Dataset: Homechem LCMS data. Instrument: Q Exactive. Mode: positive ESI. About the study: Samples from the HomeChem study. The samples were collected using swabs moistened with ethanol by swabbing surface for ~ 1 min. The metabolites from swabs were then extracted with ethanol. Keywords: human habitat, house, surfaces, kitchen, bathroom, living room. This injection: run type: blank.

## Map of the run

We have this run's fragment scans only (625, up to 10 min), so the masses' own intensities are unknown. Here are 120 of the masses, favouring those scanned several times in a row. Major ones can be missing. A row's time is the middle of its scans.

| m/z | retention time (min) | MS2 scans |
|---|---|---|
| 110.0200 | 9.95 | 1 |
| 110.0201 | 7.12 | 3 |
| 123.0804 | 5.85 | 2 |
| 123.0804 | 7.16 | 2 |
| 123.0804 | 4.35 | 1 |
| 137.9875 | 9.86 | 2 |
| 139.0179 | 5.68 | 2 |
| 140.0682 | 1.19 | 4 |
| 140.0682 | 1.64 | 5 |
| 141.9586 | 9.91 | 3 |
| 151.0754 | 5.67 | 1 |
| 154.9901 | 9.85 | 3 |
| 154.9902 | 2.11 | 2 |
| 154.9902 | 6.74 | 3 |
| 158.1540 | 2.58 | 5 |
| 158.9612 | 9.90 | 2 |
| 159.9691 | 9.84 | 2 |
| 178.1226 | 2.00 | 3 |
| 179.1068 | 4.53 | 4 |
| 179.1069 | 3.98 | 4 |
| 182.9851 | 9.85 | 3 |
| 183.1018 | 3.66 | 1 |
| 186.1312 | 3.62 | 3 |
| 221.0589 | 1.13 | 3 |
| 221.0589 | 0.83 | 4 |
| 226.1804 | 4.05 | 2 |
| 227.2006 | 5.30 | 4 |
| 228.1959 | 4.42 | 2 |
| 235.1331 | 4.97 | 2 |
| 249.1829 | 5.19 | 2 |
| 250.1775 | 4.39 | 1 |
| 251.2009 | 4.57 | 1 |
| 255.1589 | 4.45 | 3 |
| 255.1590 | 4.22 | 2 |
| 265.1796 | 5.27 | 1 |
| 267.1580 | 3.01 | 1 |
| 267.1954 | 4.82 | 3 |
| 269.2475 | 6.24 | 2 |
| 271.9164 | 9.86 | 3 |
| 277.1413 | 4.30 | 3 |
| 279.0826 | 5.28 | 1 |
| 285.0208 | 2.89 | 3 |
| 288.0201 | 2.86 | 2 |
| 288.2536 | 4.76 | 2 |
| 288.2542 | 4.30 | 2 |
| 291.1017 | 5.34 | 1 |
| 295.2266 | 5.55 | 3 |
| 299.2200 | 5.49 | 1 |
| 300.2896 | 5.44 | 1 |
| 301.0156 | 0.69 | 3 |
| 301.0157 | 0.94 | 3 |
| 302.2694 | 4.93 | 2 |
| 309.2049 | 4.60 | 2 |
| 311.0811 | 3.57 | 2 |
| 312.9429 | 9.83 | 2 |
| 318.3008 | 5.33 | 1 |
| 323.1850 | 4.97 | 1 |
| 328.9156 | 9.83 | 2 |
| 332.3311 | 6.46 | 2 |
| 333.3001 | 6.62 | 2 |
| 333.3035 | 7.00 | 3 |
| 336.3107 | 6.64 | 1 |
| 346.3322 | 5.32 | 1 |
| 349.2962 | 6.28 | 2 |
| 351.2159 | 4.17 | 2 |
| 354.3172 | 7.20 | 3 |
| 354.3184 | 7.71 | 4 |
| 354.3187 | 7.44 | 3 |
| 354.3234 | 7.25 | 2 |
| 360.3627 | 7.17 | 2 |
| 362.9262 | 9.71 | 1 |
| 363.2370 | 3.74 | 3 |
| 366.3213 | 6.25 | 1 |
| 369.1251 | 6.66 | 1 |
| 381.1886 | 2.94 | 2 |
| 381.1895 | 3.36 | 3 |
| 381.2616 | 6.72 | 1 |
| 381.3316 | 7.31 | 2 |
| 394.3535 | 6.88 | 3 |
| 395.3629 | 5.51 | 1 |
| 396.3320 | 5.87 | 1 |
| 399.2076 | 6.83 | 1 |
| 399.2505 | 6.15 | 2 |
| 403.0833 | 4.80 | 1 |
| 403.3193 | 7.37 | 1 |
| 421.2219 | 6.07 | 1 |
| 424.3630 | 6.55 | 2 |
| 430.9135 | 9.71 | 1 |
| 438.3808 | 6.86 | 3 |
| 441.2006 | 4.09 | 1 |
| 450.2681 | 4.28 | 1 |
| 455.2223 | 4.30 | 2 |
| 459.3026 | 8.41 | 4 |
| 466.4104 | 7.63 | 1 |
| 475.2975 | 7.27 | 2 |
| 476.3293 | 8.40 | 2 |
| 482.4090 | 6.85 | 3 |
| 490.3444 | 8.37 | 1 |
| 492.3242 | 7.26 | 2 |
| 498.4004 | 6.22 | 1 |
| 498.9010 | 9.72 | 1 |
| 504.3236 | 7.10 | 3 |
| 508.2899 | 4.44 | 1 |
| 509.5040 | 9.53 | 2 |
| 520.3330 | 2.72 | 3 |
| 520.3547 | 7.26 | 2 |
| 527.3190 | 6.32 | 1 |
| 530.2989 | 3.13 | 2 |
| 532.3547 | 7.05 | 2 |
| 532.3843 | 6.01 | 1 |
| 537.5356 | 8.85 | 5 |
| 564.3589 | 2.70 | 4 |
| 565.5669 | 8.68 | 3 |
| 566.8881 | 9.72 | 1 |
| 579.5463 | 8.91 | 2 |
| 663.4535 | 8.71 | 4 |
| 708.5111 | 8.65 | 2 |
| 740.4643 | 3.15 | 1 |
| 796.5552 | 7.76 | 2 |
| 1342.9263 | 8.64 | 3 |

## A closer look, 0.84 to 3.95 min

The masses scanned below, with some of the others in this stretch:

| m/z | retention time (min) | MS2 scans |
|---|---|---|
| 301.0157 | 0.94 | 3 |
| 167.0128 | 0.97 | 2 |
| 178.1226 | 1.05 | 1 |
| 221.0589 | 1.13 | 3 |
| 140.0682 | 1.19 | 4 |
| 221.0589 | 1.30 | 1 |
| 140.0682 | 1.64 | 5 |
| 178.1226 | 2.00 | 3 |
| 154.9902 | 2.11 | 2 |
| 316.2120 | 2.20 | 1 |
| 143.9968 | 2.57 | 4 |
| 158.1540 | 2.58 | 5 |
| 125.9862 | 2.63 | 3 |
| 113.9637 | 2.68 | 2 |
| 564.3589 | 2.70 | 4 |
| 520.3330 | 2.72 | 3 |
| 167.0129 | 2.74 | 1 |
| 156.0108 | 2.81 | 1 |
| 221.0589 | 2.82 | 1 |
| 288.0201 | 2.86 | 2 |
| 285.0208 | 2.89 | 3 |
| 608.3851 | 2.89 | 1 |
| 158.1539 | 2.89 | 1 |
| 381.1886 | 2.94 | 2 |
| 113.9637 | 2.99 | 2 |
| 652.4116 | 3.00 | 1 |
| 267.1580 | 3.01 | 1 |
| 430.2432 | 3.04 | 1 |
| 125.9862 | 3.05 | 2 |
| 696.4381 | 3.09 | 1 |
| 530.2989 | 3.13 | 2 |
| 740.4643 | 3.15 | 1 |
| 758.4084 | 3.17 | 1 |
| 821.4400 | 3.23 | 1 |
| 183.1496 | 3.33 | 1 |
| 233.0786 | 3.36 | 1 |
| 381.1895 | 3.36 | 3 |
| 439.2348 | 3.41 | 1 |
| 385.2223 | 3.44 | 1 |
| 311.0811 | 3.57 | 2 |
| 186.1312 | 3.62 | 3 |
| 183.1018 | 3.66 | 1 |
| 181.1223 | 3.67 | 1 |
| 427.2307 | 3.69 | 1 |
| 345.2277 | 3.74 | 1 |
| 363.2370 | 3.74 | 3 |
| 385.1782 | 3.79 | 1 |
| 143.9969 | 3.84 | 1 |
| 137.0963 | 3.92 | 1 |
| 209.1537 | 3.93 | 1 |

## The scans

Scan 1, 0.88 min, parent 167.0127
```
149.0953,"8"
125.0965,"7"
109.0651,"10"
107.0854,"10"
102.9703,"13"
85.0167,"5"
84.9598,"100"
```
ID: Likely calcium adduct ion: CaC5H7N2O2+. Estimated probability 0.54.

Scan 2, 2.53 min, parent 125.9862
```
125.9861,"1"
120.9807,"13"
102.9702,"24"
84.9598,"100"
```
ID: Likely calcium adduct ion: CaC3H4NO2+. Estimated probability 0.65.

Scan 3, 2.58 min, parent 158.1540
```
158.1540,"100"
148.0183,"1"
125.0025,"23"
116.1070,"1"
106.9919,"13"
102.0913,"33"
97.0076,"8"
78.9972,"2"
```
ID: C9H20NO+; most likely C9H19NO as [M+H]+. No structure assigned.

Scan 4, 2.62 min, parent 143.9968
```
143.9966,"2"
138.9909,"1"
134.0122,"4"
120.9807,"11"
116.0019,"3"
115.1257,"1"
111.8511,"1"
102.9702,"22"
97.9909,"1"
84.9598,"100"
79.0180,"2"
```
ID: Likely calcium adduct ion: CaC4H5N2Na+. Estimated probability 0.80.

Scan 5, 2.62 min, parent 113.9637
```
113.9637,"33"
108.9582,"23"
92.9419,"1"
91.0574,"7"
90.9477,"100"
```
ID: Reads as inorganic or metal-containing ion. This scan alone may not settle the call. Estimated probability 0.78.

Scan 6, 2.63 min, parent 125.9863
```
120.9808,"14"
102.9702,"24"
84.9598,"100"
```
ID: Likely calcium adduct ion: CaC3H4NO2+. Estimated probability 0.65.

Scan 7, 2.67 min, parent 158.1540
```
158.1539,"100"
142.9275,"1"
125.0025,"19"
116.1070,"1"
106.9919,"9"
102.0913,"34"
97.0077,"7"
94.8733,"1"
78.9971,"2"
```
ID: C9H20NO+; most likely C9H19NO as [M+H]+. No structure assigned.

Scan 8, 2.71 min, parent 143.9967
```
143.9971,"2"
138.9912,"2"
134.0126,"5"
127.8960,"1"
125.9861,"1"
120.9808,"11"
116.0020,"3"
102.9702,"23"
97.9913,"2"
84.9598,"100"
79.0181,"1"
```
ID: Likely calcium adduct ion: CaC4H5N2Na+. Estimated probability 0.80.

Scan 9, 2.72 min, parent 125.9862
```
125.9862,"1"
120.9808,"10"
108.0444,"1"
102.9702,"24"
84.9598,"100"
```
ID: Likely calcium adduct ion: CaC3H4NO2+. Estimated probability 0.65.

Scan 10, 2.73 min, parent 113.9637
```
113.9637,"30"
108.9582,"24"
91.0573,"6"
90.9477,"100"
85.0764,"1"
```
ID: Reads as inorganic or metal-containing ion. This scan alone may not settle the call. Estimated probability 0.78.

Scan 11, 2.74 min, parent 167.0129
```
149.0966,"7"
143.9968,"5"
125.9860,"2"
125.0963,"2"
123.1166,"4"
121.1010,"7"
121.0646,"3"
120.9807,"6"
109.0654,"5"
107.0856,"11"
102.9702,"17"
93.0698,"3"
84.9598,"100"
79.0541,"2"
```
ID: Likely calcium adduct ion: CaC5H7N2O2+. Estimated probability 0.54.

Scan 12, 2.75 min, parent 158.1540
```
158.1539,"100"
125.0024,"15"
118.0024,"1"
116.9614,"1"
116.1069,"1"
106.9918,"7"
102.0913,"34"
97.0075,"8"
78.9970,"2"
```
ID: C9H20NO+; most likely C9H19NO as [M+H]+. No structure assigned. Estimated probability 0.83.
Fragment ions:
  m/z 102.0913 C5H12NO+ (loss of C4H8)
  m/z 158.1539 precursor

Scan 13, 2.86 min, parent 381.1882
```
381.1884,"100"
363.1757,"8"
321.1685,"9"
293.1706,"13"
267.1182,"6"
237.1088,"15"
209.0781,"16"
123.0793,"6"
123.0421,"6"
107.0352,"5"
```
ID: Best ion formula, uncertain: C18H30NaO7+. This spectrum alone may not be enough to confirm it. Estimated probability 0.65.
Fragment ions:
  m/z 123.0421 C5H8NaO2+
  m/z 209.0781 C9H14NaO4+ (loss of C9H16O3)
  m/z 237.1088 C11H18NaO4+ (loss of C7H12O3)
  m/z 321.1685 C18H25O5+
  m/z 381.1884 precursor

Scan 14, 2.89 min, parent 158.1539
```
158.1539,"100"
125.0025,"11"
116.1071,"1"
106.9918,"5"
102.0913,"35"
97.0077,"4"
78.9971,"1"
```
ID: C9H20NO+; most likely C9H19NO as [M+H]+. No structure assigned. Estimated probability 0.82.
Fragment ions:
  m/z 102.0913 C5H12NO+ (loss of C4H8)
  m/z 158.1539 precursor

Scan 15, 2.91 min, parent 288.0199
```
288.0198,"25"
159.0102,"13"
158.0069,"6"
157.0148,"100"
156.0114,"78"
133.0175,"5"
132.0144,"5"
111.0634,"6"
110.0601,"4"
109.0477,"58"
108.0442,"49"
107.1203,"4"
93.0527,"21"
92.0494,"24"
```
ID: Likely Cc1onc(NS(=O)(=O)c2ccc(N)cc2)c1Cl (C10H10ClN3O3S, [M+H]+). Estimated probability 0.73.
Fragment ions:
  m/z 92.0494 C6H6N+ (*c1ccc(N)cc1)
  m/z 108.0442 C6H6NO+ (loss of C4H5ClN2O2S)
  m/z 156.0114 C6H6NO2S+ (*S(=O)(=O)c1ccc(N)cc1)
  m/z 159.0102 C6H7O3S+ (loss of C4H4ClN3)
  m/z 288.0198 precursor
Structure candidates for C10H10ClN3O3S [M+H]+, most likely first:
  Cc1onc(NS(=O)(=O)c2ccc(N)cc2)c1Cl: 73%
  something else: 27%

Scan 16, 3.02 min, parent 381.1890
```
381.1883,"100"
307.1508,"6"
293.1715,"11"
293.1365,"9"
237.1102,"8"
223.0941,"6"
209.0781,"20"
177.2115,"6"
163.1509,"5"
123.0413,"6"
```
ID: Best ion formula, uncertain: C18H30NaO7+. This scan alone may not settle the call. Estimated probability 0.73.
Fragment ions:
  m/z 123.0413 C5H8NaO2+
  m/z 209.0781 C9H14NaO4+ (loss of C9H16O3)
  m/z 223.0941 C10H16NaO4+ (loss of C8H14O3)
  m/z 237.1102 C11H18NaO4+ (loss of C7H12O3)
  m/z 293.1365 C14H22NaO5+ (loss of C4H8O2)
  m/z 293.1715 C15H26NaO4+ (loss of C3H4O3)
  m/z 307.1508 C15H24NaO5+ (loss of C3H6O2)
  m/z 381.1883 precursor

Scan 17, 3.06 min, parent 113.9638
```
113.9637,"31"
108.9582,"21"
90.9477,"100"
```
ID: Likely iron adduct ion: FeC2H4NO+. This scan alone may not settle the call. Estimated probability 0.95.

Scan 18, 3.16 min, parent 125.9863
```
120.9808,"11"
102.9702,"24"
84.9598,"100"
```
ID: Likely calcium adduct ion: CaC3H4NO2+. Estimated probability 0.65.

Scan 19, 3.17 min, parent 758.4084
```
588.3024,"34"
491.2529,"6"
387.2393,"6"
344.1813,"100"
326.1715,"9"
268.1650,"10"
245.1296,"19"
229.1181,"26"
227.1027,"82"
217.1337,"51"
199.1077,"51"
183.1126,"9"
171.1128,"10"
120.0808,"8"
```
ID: C37H56N7O10+; most likely C37H55N7O10 as [M+H]+. No structure assigned. Estimated probability 0.84.
Fragment ions:
  m/z 120.0808 C8H10N+
  m/z 171.1128 C8H15N2O2+
  m/z 183.1126 C9H15N2O2+
  m/z 199.1077 C9H15N2O3+
  m/z 217.1337 C13H17N2O+
  m/z 227.1027 C10H15N2O4+
  m/z 229.1181 C10H17N2O4+
  m/z 268.1650 C13H22N3O3+
  m/z 344.1813 C15H26N3O6+
  m/z 387.2393 C21H31N4O3+
  m/z 491.2529 C29H35N2O5+
  m/z 588.3024 C29H42N5O8+ (loss of C8H14N2O2)
Structure candidates for C37H55N7O10 [M+H]+, most likely first:
  CC(NC(=O)C(N)C(C)C)C(=O)N1CCCC1C(=O)NC(Cc1ccccc1)C(=O)N1CCCC1C(=O)NC(CCC(=O)O)C(=O)NC(C(=O)O)C(C)C (in silico): 22%
  something else: 78%

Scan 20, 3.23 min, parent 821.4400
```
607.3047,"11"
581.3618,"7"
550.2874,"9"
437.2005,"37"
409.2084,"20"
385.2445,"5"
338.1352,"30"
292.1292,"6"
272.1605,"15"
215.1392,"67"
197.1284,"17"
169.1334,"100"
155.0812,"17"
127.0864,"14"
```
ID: C38H61N8O12+; most likely C38H60N8O12 as [M+H]+. No structure assigned. Estimated probability 0.89.
Fragment ions:
  m/z 127.0864 C6H11N2O+
  m/z 155.0812 C7H11N2O2+
  m/z 169.1334 C9H17N2O+
  m/z 197.1284 C10H17N2O2+
  m/z 215.1392 C10H19N2O3+
  m/z 272.1605 C12H22N3O4+
  m/z 607.3047 C23H43N8O11+
Structure candidates for C38H60N8O12 [M+H]+, most likely first:
  CC(C)CC(NC(=O)C(NC(=O)C1CCCN1C(=O)C(CCC(=O)O)NC(=O)C1CCC(=O)N1)C(C)C)C(=O)NCC(=O)N1CCCC1C(=O)NC(C(=O)O)C(C)C (in silico): 20%
  something else: 80%

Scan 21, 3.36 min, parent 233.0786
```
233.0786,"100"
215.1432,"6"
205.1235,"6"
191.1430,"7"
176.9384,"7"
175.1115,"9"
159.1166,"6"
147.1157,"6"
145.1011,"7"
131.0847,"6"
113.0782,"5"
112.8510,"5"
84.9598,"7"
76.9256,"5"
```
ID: Best ion formula, uncertain: C11H14NaO4+. This scan alone may not settle the call.

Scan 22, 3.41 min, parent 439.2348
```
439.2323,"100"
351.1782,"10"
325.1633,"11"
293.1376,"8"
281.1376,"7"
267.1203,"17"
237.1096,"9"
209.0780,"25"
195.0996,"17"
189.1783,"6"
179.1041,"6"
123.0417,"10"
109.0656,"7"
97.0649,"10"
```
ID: By mass alone: 97.0649 C6H9O+.

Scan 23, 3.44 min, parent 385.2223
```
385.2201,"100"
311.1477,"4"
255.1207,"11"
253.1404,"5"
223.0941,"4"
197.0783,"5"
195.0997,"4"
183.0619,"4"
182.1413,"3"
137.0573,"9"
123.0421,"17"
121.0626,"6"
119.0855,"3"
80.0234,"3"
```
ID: Best ion formula, uncertain: C20H33O7+. This ion alone may not settle the call.

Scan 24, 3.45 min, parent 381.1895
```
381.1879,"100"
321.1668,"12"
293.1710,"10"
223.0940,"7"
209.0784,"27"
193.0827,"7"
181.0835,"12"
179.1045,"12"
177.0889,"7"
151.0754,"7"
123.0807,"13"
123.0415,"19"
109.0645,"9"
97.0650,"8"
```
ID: Best ion formula, uncertain: C18H30NaO7+. This scan alone may not settle the call. Estimated probability 0.72.
Fragment ions:
  m/z 97.0650 C6H9O+
  m/z 109.0645 C7H9O+
  m/z 123.0415 C5H8NaO2+
  m/z 123.0807 C8H11O+
  m/z 151.0754 C9H11O2+
  m/z 177.0889 C9H14NaO2+
  m/z 179.1045 C9H16NaO2+
  m/z 181.0835 C8H14NaO3+
  m/z 193.0827 C9H14NaO3+ (loss of C9H16O4)
  m/z 209.0784 C9H14NaO4+ (loss of C9H16O3)
  m/z 223.0940 C10H16NaO4+ (loss of C8H14O3)
  m/z 321.1668 C16H26NaO5+ (loss of C2H4O2)
  m/z 381.1879 precursor

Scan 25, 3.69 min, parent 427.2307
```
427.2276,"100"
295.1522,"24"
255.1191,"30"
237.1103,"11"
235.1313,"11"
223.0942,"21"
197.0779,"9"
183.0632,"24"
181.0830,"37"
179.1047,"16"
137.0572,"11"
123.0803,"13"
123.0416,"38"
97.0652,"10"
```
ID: By mass alone: 123.0803 C8H11O+, 97.0652 C6H9O+.

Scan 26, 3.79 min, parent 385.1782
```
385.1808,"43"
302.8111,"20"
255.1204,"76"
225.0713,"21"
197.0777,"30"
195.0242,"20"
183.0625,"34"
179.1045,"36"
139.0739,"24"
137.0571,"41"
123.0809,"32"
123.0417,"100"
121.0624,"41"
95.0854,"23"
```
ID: By mass alone: 123.0809 C8H11O+, 95.0854 C7H11+.

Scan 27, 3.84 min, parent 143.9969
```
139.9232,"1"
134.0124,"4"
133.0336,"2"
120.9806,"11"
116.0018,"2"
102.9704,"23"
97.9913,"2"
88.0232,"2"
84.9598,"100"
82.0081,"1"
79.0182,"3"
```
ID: Likely calcium adduct ion: CaC3H6NO3+. Estimated probability 0.58.

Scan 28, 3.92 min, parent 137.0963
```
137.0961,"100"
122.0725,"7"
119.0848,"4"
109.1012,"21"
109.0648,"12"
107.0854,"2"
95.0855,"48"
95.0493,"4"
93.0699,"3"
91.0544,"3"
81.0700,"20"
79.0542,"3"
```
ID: The ion is C9H13O+. Estimated probability 1.00.
Fragment ions:
  m/z 79.0542 C6H7+ (loss of C3H6O)
  m/z 81.0700 C6H9+ (loss of C3H4O)
  m/z 91.0544 C7H7+ (loss of C2H6O)
  m/z 93.0699 C7H9+ (loss of C2H4O)
  m/z 95.0493 C6H7O+ (loss of C3H6)
  m/z 95.0855 C7H11+ (loss of C2H2O)
  m/z 107.0854 C8H11+ (loss of CH2O)
  m/z 109.0648 C7H9O+ (loss of C2H4)
  m/z 109.1012 C8H13+ (loss of CO)
  m/z 119.0848 C9H11+ (loss of H2O)
  m/z 122.0725 C8H10O+•
  m/z 137.0961 precursor

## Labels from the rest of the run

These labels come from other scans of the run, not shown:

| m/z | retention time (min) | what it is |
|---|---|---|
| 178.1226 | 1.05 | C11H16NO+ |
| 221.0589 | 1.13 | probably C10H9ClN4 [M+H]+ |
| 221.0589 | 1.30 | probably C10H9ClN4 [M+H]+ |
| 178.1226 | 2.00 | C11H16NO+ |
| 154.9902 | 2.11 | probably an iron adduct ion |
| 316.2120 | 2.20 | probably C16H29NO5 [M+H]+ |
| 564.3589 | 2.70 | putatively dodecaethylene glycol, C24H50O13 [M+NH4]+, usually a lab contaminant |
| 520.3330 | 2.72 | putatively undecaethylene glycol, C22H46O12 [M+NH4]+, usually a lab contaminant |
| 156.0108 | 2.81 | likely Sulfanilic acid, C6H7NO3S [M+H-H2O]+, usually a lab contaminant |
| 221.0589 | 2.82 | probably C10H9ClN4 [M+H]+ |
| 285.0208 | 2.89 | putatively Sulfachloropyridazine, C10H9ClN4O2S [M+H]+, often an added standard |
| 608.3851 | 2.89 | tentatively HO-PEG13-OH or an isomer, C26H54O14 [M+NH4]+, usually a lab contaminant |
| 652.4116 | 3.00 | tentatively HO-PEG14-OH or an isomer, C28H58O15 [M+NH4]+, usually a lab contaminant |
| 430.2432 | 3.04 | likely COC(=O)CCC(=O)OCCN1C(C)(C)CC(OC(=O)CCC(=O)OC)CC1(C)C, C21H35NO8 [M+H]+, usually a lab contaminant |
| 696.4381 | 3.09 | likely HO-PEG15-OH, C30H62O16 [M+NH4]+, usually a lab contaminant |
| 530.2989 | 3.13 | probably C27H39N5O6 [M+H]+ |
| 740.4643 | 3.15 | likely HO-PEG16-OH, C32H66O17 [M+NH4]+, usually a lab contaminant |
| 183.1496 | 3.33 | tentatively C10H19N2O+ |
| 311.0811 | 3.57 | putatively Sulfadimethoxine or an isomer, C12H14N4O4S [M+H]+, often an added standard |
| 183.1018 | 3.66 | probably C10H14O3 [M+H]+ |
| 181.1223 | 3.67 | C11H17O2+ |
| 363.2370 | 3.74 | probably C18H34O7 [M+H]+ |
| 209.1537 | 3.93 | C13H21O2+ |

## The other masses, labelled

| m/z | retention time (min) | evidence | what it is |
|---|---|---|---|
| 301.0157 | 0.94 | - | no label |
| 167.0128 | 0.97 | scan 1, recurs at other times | probably a calcium adduct ion (perhaps background, or a peak's tail) |
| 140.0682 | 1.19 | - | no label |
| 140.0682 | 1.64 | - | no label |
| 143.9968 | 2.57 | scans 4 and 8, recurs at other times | probably a calcium adduct ion (perhaps background, or a peak's tail) |
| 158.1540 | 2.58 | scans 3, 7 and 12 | probably C9H19NO [M+H]+ |
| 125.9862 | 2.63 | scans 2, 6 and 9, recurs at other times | probably a calcium adduct ion (perhaps background, or a peak's tail) |
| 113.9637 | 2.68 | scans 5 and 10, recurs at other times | probably an inorganic or metal-containing ion (perhaps background, or a peak's tail) |
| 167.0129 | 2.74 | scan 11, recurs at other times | probably a calcium adduct ion (perhaps background, or a peak's tail) |
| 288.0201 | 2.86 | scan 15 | likely Cc1onc(NS(=O)(=O)c2ccc(N)cc2)c1Cl, C10H10ClN3O3S [M+H]+, often an added standard |
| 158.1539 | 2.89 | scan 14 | probably C9H19NO [M+H]+ |
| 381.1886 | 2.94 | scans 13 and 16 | tentatively C18H30NaO7+ |
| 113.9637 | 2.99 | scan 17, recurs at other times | probably an iron adduct ion (perhaps background, or a peak's tail) |
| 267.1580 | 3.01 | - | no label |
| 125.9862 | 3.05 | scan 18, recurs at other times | probably a calcium adduct ion (perhaps background, or a peak's tail) |
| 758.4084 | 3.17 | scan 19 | probably C37H55N7O10 [M+H]+ |
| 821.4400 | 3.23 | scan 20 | probably C38H60N8O12 [M+H]+ |
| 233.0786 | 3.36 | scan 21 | tentatively C11H14NaO4+ |
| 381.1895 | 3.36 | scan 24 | tentatively C18H30NaO7+ |
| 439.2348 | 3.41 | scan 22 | no label |
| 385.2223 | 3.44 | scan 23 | tentatively C20H33O7+ |
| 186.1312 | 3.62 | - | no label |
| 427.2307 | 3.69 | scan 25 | no label |
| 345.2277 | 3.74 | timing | probably [M+H-H2O]+ of the molecule that gives 363.2370 (C18H34O7) |
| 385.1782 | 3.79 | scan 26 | no label |
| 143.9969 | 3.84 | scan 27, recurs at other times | probably a calcium adduct ion (perhaps background, or a peak's tail) |
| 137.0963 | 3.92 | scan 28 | C9H13O+ |

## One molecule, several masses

- At 3.74 min, 2 masses probably come from one molecule, C18H34O7: 363.2370 [M+H]+ and 345.2277 [M+H-H2O]+.